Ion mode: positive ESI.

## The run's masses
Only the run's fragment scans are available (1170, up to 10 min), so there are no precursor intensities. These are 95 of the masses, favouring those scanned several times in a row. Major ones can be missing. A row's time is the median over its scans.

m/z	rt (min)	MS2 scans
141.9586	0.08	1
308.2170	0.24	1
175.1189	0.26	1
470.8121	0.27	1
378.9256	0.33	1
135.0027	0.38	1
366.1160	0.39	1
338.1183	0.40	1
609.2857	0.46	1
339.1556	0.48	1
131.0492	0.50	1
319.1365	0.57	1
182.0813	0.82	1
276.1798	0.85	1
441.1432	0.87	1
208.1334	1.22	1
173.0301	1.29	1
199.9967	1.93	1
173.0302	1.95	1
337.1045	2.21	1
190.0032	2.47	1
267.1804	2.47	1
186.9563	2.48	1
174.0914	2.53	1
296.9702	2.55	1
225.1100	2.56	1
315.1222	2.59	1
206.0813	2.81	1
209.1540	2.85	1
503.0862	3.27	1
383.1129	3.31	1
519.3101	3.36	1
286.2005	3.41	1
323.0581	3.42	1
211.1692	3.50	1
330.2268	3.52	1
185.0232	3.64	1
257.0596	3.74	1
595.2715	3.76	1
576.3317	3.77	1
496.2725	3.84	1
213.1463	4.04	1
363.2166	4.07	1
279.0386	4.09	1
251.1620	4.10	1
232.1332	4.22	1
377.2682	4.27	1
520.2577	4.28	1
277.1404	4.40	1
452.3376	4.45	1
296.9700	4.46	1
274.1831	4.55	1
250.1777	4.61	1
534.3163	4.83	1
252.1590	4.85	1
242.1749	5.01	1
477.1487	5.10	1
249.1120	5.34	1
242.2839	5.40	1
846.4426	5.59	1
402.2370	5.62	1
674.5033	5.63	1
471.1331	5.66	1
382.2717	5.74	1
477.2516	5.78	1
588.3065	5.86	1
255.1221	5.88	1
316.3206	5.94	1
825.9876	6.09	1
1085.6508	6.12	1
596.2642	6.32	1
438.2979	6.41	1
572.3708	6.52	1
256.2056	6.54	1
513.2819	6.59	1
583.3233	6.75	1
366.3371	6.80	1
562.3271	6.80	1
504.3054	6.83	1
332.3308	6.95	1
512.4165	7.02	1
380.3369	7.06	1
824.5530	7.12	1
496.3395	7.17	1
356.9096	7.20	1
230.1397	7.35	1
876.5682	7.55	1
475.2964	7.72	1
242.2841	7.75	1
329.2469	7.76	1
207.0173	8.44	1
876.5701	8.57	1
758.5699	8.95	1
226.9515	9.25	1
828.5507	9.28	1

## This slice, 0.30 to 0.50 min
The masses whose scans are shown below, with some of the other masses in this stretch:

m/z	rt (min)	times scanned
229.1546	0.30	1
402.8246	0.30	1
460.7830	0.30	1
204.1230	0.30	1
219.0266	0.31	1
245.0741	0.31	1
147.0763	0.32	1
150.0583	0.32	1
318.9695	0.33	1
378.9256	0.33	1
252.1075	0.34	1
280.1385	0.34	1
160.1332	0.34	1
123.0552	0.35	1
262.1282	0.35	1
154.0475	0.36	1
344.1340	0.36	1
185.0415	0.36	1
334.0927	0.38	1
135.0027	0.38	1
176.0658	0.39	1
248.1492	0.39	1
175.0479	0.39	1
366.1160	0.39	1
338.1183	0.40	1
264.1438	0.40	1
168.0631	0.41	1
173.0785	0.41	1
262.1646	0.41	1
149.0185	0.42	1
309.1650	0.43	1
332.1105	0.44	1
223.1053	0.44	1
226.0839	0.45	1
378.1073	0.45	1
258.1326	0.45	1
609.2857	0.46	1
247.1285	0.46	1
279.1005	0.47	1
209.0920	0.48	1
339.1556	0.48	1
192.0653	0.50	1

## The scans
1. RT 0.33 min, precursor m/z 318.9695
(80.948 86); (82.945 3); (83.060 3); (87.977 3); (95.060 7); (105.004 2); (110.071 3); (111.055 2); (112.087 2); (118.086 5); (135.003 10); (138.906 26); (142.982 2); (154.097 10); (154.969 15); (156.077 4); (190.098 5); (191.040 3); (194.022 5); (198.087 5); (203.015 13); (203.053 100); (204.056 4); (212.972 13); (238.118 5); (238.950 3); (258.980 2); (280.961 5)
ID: Precursor loses C6H12O6 to 138.906. Fragments with one fitting formula: 95.060 C5H7N2+.

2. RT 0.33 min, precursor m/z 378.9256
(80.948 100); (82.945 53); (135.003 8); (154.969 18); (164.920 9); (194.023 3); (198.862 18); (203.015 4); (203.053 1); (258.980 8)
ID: Likely inorganic or metal-containing ion. Confidence 0.80.

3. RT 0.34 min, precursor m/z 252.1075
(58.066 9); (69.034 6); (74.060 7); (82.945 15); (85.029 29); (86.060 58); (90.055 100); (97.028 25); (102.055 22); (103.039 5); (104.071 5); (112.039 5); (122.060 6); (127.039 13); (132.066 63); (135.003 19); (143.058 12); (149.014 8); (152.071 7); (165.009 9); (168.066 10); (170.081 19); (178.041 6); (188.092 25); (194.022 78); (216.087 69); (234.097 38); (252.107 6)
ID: Ion C9H18NO7+, likely [M+H]+ of C9H17NO7; structure open. Confidence 0.97.
Peaks:
m/z 58.066 C3H8N+
m/z 69.034 C4H5O+
m/z 74.060 C3H8NO+
m/z 85.029 C4H5O2+
m/z 86.060 C4H8NO+
m/z 90.055 C3H8NO2+
m/z 97.028 C5H5O2+
m/z 102.055 C4H8NO2+
m/z 103.039 C4H7O3+
m/z 104.071 C4H10NO2+
m/z 112.039 C5H6NO2+
m/z 122.060 C7H8NO+
m/z 127.039 C6H7O3+
m/z 132.066 C5H10NO3+
m/z 152.071 C8H10NO2+
m/z 168.066 C8H10NO3+
m/z 170.081 C8H12NO3+
m/z 188.092 C8H14NO4+ (loss of CH2O2 + H2O)
m/z 216.087 C9H14NO5+ (loss of 2 H2O)
m/z 234.097 C9H16NO6+ (loss of H2O)
m/z 252.107 C9H18NO7+ precursor
Possible structures for C9H17NO7 [M+H]+ (probability):
10% CC(NC(C=O)C(O)C(O)C(O)CO)C(=O)O
6% N-(1-deoxy-fructopyranos-1-yl)-alanine betaine, CC(NCC1(O)OCC(O)C(O)C1O)C(=O)O
5% N-(1-Deoxy-1-fructosyl)alanine, CC(NCC1(O)OC(CO)C(O)C1O)C(=O)O
79% something else

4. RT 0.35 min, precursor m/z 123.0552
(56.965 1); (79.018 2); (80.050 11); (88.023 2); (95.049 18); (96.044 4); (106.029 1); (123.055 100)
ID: The ion is C6H7N2O+.

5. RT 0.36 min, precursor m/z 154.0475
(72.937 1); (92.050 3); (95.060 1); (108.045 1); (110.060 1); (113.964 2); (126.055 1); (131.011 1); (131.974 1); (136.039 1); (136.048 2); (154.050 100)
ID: No annotation.

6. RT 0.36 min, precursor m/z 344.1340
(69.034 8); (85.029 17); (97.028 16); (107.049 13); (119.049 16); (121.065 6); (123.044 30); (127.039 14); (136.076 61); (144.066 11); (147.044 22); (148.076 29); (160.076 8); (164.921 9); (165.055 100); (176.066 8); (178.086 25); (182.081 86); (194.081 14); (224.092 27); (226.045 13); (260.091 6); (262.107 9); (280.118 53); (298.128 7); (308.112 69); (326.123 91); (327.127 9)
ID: Ion C15H22NO8+, likely [M+H]+ of C15H21NO8; structure open. Confidence 0.97. Likely class: Carboxylic acids and derivatives.
Peaks:
m/z 69.034 C4H5O+
m/z 85.029 C4H5O2+
m/z 97.028 C5H5O2+
m/z 107.049 C7H7O+
m/z 119.049 C8H7O+
m/z 121.065 C8H9O+
m/z 123.044 C7H7O2+
m/z 127.039 C6H7O3+
m/z 136.076 C8H10NO+
m/z 144.066 C6H10NO3+
m/z 147.044 C9H7O2+
m/z 148.076 C9H10NO+
m/z 160.076 C10H10NO+
m/z 165.055 C9H9O3+
m/z 178.086 C10H12NO2+
m/z 182.081 C9H12NO3+
m/z 194.081 C10H12NO3+
m/z 224.092 C11H14NO4+
m/z 260.091 C14H14NO4+
m/z 262.107 C14H16NO4+
m/z 280.118 C14H18NO5+ (loss of CH2O2 + H2O)
m/z 298.128 C14H20NO6+ (loss of CH2O2)
m/z 308.112 C15H18NO6+ (loss of 2 H2O)
m/z 326.123 C15H20NO7+ (loss of H2O)
Possible structures for C15H21NO8 [M+H]+ (probability):
18% N-(1-deoxy-fructopyranos-1-yl)-tyrosine betaine, O=C(O)C(Cc1ccc(O)cc1)NCC1(O)OCC(O)C(O)C1O
17% N-Fructosyl tyrosine, O=C(O)C(Cc1ccc(O)cc1)NCC1(O)OC(CO)C(O)C1O
3% O=C(O)C(Cc1ccc(O)cc1)NCC(=O)C(O)C(O)C(O)CO
62% something else

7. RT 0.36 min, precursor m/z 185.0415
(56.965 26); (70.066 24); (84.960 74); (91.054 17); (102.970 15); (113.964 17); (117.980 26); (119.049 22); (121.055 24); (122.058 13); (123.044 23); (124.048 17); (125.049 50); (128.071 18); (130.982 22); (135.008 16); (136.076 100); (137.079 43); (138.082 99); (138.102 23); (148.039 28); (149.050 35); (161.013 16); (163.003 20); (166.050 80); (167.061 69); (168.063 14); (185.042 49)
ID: No confident match or formula.

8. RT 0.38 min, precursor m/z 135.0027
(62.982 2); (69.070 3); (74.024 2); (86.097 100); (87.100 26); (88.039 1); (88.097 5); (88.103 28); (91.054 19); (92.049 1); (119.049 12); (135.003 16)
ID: No confident match or formula.

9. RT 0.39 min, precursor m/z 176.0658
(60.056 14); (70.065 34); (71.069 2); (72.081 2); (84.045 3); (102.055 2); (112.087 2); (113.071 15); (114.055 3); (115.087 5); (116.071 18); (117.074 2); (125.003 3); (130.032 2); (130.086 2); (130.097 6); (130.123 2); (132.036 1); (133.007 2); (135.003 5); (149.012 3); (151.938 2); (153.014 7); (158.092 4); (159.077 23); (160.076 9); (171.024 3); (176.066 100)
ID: Fragments with one fitting formula: 113.071 C5H9N2O+.

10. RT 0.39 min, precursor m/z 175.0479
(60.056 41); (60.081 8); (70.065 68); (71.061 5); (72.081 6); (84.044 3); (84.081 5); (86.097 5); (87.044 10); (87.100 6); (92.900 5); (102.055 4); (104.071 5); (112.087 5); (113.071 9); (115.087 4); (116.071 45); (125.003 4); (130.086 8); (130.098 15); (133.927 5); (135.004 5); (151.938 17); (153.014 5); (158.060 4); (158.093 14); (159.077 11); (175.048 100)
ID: The ion is C7H8N2NaO2+. Another ion of the same compound would help confirm this.

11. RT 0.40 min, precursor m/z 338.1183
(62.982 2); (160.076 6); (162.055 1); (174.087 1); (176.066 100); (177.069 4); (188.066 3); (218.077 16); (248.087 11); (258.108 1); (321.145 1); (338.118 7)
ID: Precursor loses C6H10O5 to 176.066. Formula candidates: C13H25NO5PS+, score 0.08.

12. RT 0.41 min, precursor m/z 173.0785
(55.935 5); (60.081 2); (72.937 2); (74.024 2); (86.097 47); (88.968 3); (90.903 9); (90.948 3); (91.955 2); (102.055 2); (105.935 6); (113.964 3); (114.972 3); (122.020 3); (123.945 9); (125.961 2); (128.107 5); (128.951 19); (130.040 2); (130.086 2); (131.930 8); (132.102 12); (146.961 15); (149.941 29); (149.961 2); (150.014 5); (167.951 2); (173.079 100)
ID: Likely inorganic or metal-containing ion. Confidence 0.80.

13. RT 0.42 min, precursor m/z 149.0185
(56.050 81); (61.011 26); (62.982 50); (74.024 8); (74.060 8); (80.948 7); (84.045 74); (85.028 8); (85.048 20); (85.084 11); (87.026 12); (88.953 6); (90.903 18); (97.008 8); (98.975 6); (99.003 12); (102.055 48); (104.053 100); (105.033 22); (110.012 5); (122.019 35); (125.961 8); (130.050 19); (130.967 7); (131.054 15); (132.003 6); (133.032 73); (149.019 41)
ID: Fragments with one fitting formula: 74.024 C2H4NO2+.

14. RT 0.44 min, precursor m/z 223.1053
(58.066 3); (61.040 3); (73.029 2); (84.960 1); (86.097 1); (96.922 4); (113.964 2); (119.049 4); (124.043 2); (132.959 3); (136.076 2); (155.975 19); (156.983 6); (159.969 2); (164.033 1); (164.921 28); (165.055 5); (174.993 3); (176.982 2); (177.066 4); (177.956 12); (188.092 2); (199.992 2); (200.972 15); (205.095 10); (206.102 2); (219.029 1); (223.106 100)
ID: The ion is C9H16N2NaO3+. Another ion of the same compound would help confirm this.

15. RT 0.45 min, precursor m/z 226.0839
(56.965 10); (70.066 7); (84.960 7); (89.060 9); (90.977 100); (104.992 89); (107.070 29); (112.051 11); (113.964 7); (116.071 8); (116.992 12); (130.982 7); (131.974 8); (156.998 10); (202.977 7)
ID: Best ion formula, uncertain: C9H17KNO3+. Another ion of the same compound would help confirm this. Much of the strong signal is not assigned to this ion.

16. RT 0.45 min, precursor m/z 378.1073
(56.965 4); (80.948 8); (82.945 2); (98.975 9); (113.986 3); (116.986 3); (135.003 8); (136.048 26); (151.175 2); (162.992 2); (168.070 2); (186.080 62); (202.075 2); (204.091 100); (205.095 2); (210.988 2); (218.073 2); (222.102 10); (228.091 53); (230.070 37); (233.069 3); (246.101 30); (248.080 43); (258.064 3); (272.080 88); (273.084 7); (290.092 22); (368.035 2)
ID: Formula candidates: C11H26NO9P2+, score 0.50. Under C11H26NO9P2+: peaks explained: 290.092 C8H22NO6P2+, 272.080 C8H20NO5P2+, 248.080 C6H20NO5P2+, 246.101 C7H22NO4P2+, 230.070 C6H18NO4P2+, 228.091 C7H20NO3P2+, 204.091 C5H20NO3P2+.

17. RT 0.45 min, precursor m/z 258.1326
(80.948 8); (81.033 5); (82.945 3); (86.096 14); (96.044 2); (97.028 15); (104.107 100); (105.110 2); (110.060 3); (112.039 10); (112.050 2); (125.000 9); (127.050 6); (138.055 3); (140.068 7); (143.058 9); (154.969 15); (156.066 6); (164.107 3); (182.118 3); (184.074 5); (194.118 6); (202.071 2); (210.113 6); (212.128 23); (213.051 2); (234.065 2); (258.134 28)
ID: Precursor loses CH2O2 to 212.128. Formula candidates: C12H20NO5+, score 0.63. The first would be C12H19NO5 as [M+H]+. Under C12H20NO5+: fragments: 212.128 C11H18NO3+, 210.113 C11H16NO3+, 194.118 C11H16NO2+, 156.066 C7H10NO3+, 112.039 C5H6NO2+, 104.107 C5H14NO+, 97.028 C5H5O2+, 86.096 C5H12N+, 81.033 C5H5O+.

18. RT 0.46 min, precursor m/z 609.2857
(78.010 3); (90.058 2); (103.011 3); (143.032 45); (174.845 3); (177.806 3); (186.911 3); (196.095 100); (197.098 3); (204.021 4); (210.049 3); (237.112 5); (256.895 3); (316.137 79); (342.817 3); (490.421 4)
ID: Best ion formula, uncertain: C24H46N2NaO14+. Confidence 0.73.
Peaks:
m/z 143.032 C4H8NaO4+
m/z 196.095 C8H15NNaO3+
m/z 237.112 C13H17O4+
m/z 316.137 C12H23NNaO7+

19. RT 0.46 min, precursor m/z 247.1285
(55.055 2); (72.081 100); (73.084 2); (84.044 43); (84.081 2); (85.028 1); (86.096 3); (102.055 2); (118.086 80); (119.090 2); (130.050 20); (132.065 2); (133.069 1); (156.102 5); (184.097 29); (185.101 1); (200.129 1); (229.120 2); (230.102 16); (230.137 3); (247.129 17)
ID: [M+H]+ of C10H18N2O5, probably gamma-glutamylvaline, CC(C)C(NC(=O)CCC(N)C(=O)O)C(=O)O. Confidence 0.71. Likely class: Carboxylic acids and derivatives.
Peaks:
m/z 72.081 C4H10N+ valine immonium
m/z 84.044 C4H6NO+
m/z 118.086 C5H12NO2+ from *NC(C(=O)O)C(C)C
m/z 130.050 C5H8NO3+ from *C(=O)CCC(N)C(=O)O
m/z 156.102 C8H14NO2+ (loss of C2H5NO3)
m/z 184.097 C9H14NO3+ (loss of CH5NO2)
m/z 230.102 C10H16NO5+ (loss of NH3)
m/z 247.129 C10H19N2O5+ precursor
Possible structures for C10H18N2O5 [M+H]+ (probability):
71% gamma-glutamylvaline, CC(C)C(NC(=O)CCC(N)C(=O)O)C(=O)O
4% 2-amino-5-[[(1S)-1-carboxybutyl]amino]-5-oxopentanoic acid, CCCC(NC(=O)CCC(N)C(=O)O)C(=O)O
25% something else

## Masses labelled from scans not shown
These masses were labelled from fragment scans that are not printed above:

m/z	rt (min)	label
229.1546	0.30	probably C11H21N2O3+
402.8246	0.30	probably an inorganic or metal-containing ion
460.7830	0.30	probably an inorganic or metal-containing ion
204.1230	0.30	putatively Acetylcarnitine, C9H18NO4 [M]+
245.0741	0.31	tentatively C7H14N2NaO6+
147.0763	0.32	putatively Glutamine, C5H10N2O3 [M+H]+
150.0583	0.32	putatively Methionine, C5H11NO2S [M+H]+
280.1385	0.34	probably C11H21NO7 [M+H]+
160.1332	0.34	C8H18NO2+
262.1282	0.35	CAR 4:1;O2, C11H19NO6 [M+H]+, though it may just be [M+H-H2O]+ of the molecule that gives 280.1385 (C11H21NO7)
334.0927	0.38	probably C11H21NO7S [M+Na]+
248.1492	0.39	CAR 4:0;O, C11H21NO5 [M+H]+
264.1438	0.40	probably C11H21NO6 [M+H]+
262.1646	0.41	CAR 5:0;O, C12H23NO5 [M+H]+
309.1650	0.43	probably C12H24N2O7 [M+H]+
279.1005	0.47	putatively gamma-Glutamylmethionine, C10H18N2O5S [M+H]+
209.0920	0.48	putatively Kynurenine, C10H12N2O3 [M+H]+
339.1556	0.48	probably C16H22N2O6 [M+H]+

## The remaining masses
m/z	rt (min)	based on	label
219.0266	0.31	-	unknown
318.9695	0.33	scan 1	unknown
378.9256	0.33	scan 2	probably an inorganic or metal-containing ion
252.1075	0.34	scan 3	probably C9H17NO7 [M+H]+
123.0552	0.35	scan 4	probably C6H7N2O+
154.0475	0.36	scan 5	unknown
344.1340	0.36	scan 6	probably C15H21NO8 [M+H]+
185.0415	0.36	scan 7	unknown
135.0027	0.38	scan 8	unknown
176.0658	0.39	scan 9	unknown
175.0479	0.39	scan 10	probably C7H8N2NaO2+
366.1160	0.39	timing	probably [M+Na]+ of the molecule that gives 344.1340 (C15H21NO8)
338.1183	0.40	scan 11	unknown
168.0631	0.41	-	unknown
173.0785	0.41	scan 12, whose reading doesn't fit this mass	unknown
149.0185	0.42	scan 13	unknown
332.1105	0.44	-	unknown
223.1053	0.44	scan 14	probably C9H16N2NaO3+
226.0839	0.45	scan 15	tentatively C9H17KNO3+ (the spectrum may be mixed)
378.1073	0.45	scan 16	unknown
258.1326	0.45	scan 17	unknown
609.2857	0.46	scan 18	tentatively C24H46N2NaO14+
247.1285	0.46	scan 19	likely gamma-glutamylvaline, C10H18N2O5 [M+H]+
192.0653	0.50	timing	probably [M+H-NH3]+ of the molecule that gives 209.0920 (putatively Kynurenine)

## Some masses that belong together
- At 0.36 min, 2 masses probably come from one molecule, C15H21NO8: 344.1340 [M+H]+ and 366.1160 [M+Na]+.
- At 0.48 min, 2 masses probably come from one molecule, putatively Kynurenine (C10H12N2O3): 209.0920 [M+H]+ and 192.0653 [M+H-NH3]+.